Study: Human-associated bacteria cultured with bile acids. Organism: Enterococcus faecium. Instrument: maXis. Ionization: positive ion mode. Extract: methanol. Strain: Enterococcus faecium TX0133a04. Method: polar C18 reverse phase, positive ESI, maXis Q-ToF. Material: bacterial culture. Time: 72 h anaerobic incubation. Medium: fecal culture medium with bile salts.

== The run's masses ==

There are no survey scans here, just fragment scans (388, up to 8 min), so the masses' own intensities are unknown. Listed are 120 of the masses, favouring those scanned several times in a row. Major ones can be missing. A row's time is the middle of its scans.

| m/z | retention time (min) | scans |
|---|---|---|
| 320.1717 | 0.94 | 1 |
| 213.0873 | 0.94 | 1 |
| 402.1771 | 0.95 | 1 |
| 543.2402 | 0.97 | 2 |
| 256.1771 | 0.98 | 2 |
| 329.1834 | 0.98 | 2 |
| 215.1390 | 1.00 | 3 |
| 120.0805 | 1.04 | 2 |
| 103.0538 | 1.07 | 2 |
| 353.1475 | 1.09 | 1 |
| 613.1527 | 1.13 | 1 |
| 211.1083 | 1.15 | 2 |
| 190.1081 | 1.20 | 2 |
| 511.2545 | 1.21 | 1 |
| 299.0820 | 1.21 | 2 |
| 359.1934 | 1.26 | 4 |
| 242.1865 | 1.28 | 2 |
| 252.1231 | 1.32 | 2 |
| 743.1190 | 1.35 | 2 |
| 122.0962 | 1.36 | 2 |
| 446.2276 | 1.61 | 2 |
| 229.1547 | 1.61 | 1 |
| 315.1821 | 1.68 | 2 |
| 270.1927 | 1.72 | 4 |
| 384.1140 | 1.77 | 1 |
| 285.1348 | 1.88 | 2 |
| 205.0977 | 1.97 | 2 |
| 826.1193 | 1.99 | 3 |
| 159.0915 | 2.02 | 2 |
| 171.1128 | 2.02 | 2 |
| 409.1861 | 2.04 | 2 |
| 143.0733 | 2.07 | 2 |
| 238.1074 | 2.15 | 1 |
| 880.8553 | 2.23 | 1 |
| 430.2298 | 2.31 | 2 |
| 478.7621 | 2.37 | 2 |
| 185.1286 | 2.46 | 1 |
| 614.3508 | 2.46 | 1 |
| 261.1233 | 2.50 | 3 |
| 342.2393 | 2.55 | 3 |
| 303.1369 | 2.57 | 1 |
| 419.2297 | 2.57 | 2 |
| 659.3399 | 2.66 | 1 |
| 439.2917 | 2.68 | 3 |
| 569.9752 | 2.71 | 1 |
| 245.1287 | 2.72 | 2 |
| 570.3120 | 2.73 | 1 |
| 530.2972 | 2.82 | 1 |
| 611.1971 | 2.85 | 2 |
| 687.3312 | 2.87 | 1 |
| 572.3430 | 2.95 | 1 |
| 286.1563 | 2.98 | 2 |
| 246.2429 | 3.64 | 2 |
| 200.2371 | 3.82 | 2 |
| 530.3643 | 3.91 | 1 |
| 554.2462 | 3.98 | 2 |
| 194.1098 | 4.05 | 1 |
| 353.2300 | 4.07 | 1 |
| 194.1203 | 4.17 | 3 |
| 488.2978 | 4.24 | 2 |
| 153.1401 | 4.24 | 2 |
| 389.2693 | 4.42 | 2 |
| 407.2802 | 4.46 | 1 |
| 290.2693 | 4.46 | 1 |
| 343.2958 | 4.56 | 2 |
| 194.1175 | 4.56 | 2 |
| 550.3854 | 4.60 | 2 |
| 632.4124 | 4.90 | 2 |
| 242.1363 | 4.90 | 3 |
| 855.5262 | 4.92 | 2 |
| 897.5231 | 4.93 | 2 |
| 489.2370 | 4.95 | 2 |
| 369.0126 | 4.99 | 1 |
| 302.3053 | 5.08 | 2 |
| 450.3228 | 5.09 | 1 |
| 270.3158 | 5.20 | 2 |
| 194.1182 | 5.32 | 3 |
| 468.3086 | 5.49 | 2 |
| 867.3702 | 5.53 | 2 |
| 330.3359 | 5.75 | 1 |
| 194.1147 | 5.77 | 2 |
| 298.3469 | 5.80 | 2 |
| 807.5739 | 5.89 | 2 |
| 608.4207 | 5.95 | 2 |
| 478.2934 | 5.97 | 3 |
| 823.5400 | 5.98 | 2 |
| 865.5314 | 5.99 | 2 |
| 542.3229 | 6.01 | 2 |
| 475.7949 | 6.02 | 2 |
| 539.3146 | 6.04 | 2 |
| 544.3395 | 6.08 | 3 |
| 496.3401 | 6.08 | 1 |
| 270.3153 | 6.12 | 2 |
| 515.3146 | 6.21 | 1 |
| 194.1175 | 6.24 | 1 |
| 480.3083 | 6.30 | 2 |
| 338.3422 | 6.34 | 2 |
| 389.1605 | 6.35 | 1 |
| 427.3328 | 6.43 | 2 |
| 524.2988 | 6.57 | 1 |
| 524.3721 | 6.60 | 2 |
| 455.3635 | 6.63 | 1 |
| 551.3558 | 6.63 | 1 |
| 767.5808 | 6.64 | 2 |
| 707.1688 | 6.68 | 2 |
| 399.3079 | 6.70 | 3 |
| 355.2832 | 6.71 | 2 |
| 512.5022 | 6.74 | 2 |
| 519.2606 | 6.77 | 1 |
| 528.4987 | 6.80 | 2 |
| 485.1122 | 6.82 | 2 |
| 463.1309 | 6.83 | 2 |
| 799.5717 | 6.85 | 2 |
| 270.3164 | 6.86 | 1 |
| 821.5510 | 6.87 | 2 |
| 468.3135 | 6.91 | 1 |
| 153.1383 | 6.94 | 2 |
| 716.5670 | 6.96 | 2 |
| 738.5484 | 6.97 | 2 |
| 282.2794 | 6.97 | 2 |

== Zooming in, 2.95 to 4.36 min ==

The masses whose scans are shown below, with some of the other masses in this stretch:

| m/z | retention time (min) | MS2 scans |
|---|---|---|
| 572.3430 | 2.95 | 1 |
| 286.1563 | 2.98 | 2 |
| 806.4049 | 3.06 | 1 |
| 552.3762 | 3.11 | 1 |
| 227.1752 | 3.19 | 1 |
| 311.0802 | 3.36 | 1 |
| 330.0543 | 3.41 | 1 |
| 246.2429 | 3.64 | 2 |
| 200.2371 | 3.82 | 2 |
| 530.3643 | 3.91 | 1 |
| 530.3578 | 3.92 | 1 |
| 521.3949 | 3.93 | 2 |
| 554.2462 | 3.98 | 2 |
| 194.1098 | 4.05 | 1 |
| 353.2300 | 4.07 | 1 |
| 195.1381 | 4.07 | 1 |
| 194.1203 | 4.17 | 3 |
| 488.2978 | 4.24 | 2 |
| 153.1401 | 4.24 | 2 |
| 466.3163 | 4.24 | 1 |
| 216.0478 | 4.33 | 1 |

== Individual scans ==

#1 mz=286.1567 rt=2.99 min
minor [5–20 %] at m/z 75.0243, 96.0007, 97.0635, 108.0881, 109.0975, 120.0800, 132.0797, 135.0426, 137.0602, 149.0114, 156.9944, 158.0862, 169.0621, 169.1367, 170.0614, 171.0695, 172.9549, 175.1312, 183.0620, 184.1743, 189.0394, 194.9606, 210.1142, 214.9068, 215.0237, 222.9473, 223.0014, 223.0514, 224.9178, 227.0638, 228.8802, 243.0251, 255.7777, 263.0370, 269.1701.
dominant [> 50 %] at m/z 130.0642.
Likely formula C16H19N3O2 ([M+H]+, ion C16H20N3O2+). A better scan would help confirm this.
Peaks: 120.0800 C8H10N+ (loss of C8H10N2O2); 130.0642 C9H8N+ (loss of C7H12N2O2); 132.0797 C9H10N+ (loss of C7H10N2O2); 137.0602 C8H9O2+ (loss of C8H11N3)

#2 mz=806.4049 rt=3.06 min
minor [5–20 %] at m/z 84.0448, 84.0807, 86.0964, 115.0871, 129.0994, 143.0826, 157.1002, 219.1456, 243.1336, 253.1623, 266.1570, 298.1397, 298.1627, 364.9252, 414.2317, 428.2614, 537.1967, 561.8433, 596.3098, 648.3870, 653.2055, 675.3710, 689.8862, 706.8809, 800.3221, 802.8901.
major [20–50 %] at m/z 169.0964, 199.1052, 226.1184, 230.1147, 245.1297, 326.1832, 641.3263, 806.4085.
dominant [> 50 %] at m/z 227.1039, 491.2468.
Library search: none. Formula: undetermined. Small ions: 157.1002 C12H13+, 115.0871 C5H11N2O+, 86.0964 C5H12N+, 84.0807 C5H10N+, 84.0448 C4H6NO+. Commonly read as 86.0964 (leucine or isoleucine immonium), though other structures fit.

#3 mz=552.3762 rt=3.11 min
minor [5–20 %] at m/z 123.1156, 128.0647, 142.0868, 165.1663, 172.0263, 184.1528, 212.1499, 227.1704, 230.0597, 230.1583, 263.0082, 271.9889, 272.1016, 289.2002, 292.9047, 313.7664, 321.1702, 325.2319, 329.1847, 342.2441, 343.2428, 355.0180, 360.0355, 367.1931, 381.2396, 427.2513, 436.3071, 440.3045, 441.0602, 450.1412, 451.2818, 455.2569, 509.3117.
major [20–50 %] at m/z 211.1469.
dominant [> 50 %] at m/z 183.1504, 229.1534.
Likely formula C28H49N5O6 ([M+H]+, ion C28H50N5O6+). Likely class: Carboxylic acids and derivatives.
Chance of each structure for C28H49N5O6 [M+H]+: CCC(C)C(N)C(=O)N1CCCC1C(=O)NC(C(=O)N1CCCC1C(=O)NC(C(=O)O)C(C)CC)C(C)CC (in silico), p=20%; something else, p=80%
Peaks: 123.1156 C9H15+; 142.0868 C7H12NO2+; 211.1469 C16H19+; 229.1534 C11H21N2O3+; 272.1016 C14H14N3O3+; 321.1702 C18H25O5+; 325.2319 C14H33N2O6+; 427.2513 C20H35N4O6+ (loss of C8H15N)

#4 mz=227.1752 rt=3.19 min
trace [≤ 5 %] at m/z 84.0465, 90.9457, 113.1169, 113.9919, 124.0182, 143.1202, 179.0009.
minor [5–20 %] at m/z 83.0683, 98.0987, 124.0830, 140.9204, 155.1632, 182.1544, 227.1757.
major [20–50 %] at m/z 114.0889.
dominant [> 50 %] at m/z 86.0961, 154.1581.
Likely formula C12H22N2O2 ([M+H]+, ion C12H23N2O2+). Likely class: Carboxylic acids and derivatives.
Peaks: 86.0961 C5H12N+ (loss of C7H11NO2); 154.1581 C10H20N+ (loss of C2H3NO2); 182.1544 C11H20NO+ (loss of CH3NO); 227.1757 C12H23N2O2+ precursor

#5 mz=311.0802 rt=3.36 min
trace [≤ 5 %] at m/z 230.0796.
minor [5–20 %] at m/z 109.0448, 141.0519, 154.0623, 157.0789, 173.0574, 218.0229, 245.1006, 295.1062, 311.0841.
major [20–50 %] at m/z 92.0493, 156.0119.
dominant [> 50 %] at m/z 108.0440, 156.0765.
[M+H]+ of C12H14N4O4S, probably Sulfadimethoxine, COc1cc(NS(=O)(=O)c2ccc(N)cc2)nc(OC)n1.
Chance of each structure for C12H14N4O4S [M+H]+: Sulfadimethoxine, COc1cc(NS(=O)(=O)c2ccc(N)cc2)nc(OC)n1, p=77%; sulphamoprine, COc1cc(OC)nc(NS(=O)(=O)c2ccc(N)cc2)n1, p=9%; Sulfadoxine, COc1ncnc(NS(=O)(=O)c2ccc(N)cc2)c1OC, p=5%; something else, p=9%
Peaks: 92.0493 C6H6N+ (*c1ccc(N)cc1); 108.0440 C6H6NO+; 154.0623 C8H10O3+•; 156.0119 C6H6NO2S+ (*S(=O)(=O)c1ccc(N)cc1); 156.0765 C6H10N3O2+ (*Nc1cc(OC)nc(OC)n1); 218.0229 C6H8N3O4S+ (*S(=O)(=O)Nc1cc(OC)nc(OC)n1)

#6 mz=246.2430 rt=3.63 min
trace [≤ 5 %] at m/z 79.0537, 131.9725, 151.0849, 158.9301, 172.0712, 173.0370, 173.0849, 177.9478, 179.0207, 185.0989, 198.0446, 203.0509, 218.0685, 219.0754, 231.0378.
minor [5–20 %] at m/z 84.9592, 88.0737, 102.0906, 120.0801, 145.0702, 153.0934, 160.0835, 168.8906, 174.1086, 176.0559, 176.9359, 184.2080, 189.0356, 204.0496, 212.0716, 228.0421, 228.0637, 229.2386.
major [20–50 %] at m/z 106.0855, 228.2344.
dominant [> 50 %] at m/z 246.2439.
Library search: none. Formula: undetermined. Small ions: 106.0855 C4H12NO2+.

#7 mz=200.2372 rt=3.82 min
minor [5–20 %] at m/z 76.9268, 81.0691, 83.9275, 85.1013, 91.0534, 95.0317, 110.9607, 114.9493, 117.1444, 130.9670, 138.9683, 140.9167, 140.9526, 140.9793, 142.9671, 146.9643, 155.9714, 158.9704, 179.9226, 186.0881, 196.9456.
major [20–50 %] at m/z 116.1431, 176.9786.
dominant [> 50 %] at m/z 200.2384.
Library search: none. Formula: undetermined. Small ions: 116.1431 C7H18N+, 85.1013 C6H13+.

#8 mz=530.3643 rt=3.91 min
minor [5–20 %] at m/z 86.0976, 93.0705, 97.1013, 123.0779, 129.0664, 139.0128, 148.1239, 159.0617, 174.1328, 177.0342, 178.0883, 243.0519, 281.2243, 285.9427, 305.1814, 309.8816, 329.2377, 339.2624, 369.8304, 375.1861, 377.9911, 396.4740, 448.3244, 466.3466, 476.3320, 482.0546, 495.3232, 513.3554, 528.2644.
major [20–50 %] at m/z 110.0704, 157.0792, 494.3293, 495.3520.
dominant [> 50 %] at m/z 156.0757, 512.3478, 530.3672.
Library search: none. Formula: undetermined. Mass differences fit CH2O2 + H2O to 466.3466. Small ions: 156.0757 C6H10N3O2+, 139.0128 C5H3N2O3+, 110.0704 C5H8N3+, 97.1013 C7H13+, 93.0705 C7H9+. Commonly read as 110.0704 (histidine immonium), though other structures fit.

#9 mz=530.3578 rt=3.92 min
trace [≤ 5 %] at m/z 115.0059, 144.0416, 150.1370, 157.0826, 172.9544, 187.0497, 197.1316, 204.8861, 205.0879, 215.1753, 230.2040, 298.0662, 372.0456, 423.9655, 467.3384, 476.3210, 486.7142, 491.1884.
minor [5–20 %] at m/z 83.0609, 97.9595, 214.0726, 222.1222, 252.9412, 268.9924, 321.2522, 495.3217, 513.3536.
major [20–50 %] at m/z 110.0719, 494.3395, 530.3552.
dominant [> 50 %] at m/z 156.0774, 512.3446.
[M+H]+ of C30H47N3O5; a weak lead is His-DCA, CC(CCC(=O)NC(Cc1cnc[nH]1)C(=O)O)C1CCC2C3CCC4CC(O)CCC4(C)C3CC(O)C12C or something close to it. Likely class: Steroids and steroid derivatives.
Peaks: 83.0609 C4H7N2+; 110.0719 C5H8N3+; 187.0497 C10H7N2O2+; 197.1316 C15H17+; 215.1753 C11H23N2O2+; 222.1222 C11H16N3O2+; 321.2522 C19H33N2O2+; 495.3217 C30H43N2O4+ (loss of H2O + NH3); 512.3446 C30H46N3O4+ (loss of H2O); 530.3552 C30H48N3O5+ precursor

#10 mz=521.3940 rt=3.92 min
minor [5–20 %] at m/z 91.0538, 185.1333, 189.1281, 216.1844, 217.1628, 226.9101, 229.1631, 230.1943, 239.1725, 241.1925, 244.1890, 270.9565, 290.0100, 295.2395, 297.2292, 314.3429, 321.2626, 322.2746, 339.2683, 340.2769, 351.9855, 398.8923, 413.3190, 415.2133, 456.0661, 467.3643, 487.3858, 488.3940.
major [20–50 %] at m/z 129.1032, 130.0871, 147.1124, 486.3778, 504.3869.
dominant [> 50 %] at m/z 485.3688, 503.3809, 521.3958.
The ion is C30H53N2O5+. A better scan would help confirm this.

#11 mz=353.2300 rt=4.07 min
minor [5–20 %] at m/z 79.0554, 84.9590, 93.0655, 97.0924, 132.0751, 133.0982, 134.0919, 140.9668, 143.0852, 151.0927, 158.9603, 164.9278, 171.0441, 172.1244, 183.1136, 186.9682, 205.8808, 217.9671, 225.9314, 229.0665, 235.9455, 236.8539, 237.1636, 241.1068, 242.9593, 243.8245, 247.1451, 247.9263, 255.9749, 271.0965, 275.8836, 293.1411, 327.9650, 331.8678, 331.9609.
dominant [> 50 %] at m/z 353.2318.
Best ion formula, uncertain: C20H33O5+. A better scan would help confirm this.

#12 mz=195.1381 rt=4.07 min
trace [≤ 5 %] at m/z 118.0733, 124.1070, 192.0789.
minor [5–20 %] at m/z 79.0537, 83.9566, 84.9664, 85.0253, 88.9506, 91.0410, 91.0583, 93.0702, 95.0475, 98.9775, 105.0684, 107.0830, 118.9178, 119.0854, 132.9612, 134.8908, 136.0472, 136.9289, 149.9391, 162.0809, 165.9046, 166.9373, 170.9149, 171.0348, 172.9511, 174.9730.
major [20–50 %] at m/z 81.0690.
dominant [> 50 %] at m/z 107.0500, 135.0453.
Best ion formula, uncertain: C12H19O2+. Much of the strong signal is not assigned to this ion.

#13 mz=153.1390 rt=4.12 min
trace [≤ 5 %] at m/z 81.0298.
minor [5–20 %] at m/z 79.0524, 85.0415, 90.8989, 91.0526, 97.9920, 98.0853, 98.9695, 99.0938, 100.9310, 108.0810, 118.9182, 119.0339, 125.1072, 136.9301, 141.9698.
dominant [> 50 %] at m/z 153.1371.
The ion is C9H17N2+. A better scan would help confirm this.

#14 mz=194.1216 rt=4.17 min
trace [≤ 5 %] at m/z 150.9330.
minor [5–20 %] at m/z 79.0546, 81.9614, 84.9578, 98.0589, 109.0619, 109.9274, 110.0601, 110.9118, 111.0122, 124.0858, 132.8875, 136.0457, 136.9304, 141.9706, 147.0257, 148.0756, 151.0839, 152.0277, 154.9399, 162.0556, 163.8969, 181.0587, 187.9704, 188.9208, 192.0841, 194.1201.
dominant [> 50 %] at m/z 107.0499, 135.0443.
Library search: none. Formula: undetermined.

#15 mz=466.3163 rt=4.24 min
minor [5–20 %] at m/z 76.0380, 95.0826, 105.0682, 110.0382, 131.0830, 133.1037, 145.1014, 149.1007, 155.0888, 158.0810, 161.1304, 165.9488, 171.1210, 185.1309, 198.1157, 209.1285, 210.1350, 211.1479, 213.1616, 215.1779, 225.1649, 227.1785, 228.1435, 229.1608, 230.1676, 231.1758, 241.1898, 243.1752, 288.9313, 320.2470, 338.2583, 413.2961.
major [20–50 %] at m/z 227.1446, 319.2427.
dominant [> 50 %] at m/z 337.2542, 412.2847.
The ion is C26H44NO6+. A better scan would help confirm this.

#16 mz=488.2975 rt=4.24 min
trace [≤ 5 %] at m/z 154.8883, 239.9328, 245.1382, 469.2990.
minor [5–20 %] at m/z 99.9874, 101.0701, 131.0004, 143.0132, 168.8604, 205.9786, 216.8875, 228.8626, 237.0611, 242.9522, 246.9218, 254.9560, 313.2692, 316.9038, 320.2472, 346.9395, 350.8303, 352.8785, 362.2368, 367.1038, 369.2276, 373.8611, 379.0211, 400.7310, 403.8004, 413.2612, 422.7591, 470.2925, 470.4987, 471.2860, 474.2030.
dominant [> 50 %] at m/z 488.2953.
The ion is C26H43NNaO6+. A better scan would help confirm this.

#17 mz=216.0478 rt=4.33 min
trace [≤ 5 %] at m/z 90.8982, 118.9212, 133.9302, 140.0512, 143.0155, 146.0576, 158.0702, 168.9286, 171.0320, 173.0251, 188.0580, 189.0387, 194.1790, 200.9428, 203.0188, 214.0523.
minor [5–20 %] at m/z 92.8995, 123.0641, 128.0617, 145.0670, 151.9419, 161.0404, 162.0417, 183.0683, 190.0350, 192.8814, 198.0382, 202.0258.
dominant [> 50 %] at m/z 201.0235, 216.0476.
Likely formula C12H9NOS ([M+H]+, ion C12H10NOS+).
Chance of each structure for C12H9NOS [M+H]+: 5-(4-methoxyphenyl)thiophene-2-carbonitrile, COc1ccc(-c2ccc(C#N)s2)cc1, p=11%; something else, p=89%
Peaks: 128.0617 C10H8+•; 201.0235 C11H7NOS+•; 216.0476 C12H10NOS+ precursor

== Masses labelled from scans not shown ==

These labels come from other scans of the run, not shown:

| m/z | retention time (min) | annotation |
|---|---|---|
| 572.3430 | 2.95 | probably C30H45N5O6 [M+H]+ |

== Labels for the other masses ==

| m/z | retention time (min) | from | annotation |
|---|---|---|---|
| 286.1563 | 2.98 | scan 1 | probably C16H19N3O2 [M+H]+ |
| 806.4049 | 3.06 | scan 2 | unlabelled |
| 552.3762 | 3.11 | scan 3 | probably C28H49N5O6 [M+H]+ |
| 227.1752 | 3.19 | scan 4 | probably C12H22N2O2 [M+H]+ |
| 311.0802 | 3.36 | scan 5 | likely Sulfadimethoxine, C12H14N4O4S [M+H]+, often an added standard |
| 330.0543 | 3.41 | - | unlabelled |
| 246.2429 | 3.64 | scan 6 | unlabelled |
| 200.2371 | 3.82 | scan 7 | unlabelled |
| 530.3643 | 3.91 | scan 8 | unlabelled |
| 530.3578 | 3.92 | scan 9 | tentatively His-DCA or an isomer, C30H47N3O5 [M+H]+ |
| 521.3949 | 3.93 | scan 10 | probably C30H53N2O5+ |
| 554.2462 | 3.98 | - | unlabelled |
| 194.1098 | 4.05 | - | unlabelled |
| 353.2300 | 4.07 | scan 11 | tentatively C20H33O5+ |
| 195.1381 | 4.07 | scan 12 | tentatively C12H19O2+ (the spectrum may be mixed) |
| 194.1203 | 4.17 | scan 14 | unlabelled |
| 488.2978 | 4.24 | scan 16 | probably C26H43NNaO6+ |
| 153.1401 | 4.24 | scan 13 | probably C9H17N2+ |
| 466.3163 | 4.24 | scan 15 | probably C26H44NO6+ |
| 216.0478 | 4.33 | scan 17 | probably C12H9NOS [M+H]+ |